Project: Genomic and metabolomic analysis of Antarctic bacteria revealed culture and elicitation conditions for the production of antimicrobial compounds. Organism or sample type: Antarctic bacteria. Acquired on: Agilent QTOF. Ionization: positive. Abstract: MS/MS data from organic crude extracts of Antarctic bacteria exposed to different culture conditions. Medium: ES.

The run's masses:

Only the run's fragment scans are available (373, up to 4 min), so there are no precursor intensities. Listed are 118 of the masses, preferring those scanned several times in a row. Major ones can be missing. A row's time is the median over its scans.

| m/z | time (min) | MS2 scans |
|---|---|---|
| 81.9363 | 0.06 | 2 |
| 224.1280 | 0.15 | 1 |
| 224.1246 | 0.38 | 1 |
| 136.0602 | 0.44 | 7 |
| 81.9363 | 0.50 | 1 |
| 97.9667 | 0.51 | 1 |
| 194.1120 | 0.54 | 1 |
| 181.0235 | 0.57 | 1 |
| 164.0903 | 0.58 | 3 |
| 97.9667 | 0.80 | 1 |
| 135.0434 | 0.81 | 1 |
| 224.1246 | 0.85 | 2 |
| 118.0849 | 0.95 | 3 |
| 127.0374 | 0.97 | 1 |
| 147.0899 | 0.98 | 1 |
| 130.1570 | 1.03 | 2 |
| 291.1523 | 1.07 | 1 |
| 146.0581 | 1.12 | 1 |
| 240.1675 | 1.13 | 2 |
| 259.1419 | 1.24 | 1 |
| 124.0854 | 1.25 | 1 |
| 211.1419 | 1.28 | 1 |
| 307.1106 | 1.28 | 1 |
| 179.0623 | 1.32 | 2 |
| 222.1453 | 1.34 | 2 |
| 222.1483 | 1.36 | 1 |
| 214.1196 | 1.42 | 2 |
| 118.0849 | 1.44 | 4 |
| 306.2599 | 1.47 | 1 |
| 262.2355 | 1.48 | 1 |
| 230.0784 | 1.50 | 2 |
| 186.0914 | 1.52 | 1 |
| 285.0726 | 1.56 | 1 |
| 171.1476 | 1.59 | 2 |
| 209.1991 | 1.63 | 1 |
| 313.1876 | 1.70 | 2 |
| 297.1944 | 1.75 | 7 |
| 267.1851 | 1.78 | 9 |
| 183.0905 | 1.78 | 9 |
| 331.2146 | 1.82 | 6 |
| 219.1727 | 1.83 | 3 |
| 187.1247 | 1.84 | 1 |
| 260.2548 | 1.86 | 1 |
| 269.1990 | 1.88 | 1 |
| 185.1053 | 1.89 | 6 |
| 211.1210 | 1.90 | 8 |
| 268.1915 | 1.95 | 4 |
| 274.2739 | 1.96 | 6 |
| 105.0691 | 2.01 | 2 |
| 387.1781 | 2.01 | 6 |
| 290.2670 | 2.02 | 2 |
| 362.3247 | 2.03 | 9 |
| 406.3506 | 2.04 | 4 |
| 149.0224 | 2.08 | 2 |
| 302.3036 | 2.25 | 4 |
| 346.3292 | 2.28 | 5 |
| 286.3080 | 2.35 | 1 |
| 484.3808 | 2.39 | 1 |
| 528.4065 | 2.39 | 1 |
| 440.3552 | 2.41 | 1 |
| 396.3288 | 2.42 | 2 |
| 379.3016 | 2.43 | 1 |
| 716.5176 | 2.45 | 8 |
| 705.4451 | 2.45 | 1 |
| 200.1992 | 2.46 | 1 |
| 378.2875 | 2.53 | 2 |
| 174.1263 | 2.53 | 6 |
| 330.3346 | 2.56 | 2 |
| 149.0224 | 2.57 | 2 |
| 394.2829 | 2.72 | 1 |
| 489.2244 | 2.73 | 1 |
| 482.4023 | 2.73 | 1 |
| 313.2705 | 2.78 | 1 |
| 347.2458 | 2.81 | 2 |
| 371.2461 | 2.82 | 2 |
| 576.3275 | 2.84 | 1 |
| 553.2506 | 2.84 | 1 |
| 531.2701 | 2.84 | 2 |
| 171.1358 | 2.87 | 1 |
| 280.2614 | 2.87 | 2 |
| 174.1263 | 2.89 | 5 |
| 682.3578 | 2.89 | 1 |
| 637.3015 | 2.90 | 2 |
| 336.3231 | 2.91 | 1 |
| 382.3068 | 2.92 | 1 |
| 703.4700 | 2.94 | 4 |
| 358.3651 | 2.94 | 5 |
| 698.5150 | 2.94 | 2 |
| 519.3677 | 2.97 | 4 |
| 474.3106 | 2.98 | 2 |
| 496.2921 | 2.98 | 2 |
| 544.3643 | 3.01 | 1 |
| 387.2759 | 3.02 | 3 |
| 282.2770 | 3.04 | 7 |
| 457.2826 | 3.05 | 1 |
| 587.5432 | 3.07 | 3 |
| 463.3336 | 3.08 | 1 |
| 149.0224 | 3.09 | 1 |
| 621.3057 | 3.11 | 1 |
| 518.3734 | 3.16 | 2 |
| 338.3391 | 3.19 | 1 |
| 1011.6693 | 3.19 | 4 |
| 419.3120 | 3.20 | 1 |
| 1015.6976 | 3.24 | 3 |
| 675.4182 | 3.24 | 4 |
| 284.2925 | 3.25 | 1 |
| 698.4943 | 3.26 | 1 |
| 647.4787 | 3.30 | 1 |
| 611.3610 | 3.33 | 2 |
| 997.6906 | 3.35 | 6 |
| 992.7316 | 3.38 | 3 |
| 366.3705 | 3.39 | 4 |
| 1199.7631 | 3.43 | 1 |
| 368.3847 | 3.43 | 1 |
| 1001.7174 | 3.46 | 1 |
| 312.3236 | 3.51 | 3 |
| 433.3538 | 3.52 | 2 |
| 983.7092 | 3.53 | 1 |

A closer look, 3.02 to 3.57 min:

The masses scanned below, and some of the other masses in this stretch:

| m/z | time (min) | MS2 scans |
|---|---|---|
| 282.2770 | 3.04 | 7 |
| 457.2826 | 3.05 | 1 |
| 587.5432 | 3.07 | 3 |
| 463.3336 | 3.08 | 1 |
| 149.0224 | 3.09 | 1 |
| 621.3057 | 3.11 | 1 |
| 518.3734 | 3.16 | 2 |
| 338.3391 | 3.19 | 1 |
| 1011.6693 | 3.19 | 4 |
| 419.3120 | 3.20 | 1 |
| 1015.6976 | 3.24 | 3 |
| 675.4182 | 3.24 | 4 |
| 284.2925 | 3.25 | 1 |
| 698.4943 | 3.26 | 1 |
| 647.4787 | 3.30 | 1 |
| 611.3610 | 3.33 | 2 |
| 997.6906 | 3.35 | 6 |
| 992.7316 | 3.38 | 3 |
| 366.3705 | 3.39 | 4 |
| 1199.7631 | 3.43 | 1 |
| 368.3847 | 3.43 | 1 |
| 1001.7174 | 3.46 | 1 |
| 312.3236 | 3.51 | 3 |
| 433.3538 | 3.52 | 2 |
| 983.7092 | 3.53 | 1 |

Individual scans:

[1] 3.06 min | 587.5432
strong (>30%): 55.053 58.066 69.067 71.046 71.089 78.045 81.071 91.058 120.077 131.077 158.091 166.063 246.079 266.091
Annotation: Ion formula probably C36H72N2NaO2+. This ion alone may not settle the call.

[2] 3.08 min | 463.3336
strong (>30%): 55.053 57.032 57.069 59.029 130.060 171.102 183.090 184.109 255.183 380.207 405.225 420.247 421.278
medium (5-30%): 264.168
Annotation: Fragments with one fitting formula: 57.069 C4H9+, 57.032 C3H5O+, 55.053 C4H7+.

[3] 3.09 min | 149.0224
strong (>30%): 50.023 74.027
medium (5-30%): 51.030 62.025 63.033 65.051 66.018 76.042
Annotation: Ion formula probably C8H5O3+. Much of the strong signal is not assigned to this ion.

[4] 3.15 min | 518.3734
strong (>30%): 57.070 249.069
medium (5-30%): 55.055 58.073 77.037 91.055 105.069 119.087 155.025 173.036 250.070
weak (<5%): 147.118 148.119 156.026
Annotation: C31H53NO3P+; most likely C31H49O3P as [M+NH4]+. No structure assigned. Class: Benzene and substituted derivatives.

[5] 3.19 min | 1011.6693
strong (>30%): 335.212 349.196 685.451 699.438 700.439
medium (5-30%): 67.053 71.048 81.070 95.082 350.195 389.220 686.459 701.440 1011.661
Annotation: Assigned ions: 81.070 C6H9+, 71.048 C4H7O+. Ion formula probably C57H96NaO13+.

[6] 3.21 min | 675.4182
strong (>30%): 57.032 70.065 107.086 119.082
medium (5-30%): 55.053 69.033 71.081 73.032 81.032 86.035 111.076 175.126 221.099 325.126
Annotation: Fragments with one fitting formula: 107.086 C8H11+, 70.065 C4H8N+, 57.032 C3H5O+, 55.053 C4H7+. Commonly read as 70.065 (proline immonium), though other structures fit.

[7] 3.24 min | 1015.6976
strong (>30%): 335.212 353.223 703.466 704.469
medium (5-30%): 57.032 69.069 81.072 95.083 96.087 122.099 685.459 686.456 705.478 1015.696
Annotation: Ion formula probably C57H100NaO13+.

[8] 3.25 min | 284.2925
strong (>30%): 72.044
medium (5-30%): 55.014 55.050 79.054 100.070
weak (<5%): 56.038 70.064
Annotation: Assigned product ions: 79.054 C6H7+, 72.044 C3H6NO+, 70.064 C4H8N+. C18H38NO+; most likely C18H37NO as [M+H]+. No structure assigned.

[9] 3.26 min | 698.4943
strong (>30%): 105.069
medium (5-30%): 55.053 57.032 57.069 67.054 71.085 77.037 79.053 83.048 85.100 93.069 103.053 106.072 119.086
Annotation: Fragments with one fitting formula: 119.086 C9H11+, 71.085 C5H11+, 57.069 C4H9+, 57.032 C3H5O+, 55.053 C4H7+.

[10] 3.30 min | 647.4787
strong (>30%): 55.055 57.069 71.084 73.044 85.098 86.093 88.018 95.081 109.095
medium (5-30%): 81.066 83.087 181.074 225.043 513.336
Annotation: Fragments with one fitting formula: 71.084 C5H11+, 57.069 C4H9+, 55.055 C4H7+.

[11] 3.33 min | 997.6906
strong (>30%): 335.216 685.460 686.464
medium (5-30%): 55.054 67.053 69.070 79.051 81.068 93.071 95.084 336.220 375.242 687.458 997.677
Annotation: Assigned product ions: 687.458 C35H68NaO11+, 335.216 C18H32NaO4+, 93.071 C7H9+, 69.070 C5H9+, 55.054 C4H7+. Ion formula probably C57H98NaO12+.

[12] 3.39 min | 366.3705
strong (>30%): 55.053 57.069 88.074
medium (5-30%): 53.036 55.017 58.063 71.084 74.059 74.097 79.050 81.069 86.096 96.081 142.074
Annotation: Fragments with one fitting formula: 74.059 C3H8NO+, 71.084 C5H11+, 57.069 C4H9+, 55.053 C4H7+, 55.017 C3H3O+.

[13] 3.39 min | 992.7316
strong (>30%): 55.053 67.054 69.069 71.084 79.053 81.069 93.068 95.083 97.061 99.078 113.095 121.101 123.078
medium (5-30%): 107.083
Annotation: Assigned product ions: 93.068 C7H9+, 81.069 C6H9+, 69.069 C5H9+, 67.054 C5H7+. Ion formula probably C57H102NO12+.

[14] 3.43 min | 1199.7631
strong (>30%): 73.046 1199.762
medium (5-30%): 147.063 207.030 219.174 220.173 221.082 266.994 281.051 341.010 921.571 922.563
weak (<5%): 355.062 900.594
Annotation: Ion formula C73H108NaO12+; adduct and structure open. This scan alone may not settle the call.

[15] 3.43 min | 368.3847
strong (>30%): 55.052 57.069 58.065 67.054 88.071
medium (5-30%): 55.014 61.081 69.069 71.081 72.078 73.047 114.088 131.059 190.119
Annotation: Fragments with one fitting formula: 69.069 C5H9+, 58.065 C3H8N+, 57.069 C4H9+.

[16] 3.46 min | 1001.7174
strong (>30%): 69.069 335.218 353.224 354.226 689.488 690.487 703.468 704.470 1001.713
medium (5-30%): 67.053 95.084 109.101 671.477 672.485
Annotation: Ion formula probably C57H102NaO12+.

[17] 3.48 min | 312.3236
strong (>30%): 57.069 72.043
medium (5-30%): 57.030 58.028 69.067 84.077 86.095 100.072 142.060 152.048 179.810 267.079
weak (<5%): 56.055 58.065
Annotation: C20H42NO+; most likely C20H41NO as [M+H]+. No structure assigned. Class: Fatty Acyls.

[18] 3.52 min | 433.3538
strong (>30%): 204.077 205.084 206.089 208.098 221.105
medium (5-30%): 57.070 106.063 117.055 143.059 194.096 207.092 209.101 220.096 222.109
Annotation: Fragments with one fitting formula: 57.070 C4H9+.

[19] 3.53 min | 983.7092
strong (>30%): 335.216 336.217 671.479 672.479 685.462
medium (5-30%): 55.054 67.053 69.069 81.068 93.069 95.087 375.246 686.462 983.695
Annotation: C57H100NaO11+; most likely C57H100O11 as [M+Na]+. No structure assigned.

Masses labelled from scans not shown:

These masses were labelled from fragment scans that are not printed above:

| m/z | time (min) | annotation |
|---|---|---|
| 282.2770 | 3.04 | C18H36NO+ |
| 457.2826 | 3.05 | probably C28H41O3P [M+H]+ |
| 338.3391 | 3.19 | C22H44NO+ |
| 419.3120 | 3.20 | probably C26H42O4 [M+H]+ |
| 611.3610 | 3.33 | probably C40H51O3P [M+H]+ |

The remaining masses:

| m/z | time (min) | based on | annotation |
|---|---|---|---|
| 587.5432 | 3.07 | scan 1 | tentatively C36H72N2NaO2+ |
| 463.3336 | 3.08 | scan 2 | unknown |
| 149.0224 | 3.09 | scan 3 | tentatively C8H5O3+ (the spectrum may be mixed) |
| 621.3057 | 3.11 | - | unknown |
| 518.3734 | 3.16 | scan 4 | probably C31H49O3P [M+NH4]+ |
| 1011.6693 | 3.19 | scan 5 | tentatively C57H96NaO13+ |
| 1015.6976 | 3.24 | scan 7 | tentatively C57H100NaO13+ |
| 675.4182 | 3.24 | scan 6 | unknown |
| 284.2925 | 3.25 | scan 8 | probably C18H37NO [M+H]+ |
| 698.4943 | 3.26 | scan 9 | unknown |
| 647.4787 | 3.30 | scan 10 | unknown |
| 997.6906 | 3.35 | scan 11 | tentatively C57H98NaO12+ |
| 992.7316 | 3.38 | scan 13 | tentatively C57H102NO12+ |
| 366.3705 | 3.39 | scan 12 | unknown |
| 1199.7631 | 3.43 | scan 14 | probably C73H108NaO12+ |
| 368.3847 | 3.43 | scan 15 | unknown |
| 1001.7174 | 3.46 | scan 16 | tentatively C57H102NaO12+ |
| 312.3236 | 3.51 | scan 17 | probably C20H41NO [M+H]+ |
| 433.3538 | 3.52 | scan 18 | unknown |
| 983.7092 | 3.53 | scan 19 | probably C57H100O11 [M+Na]+ |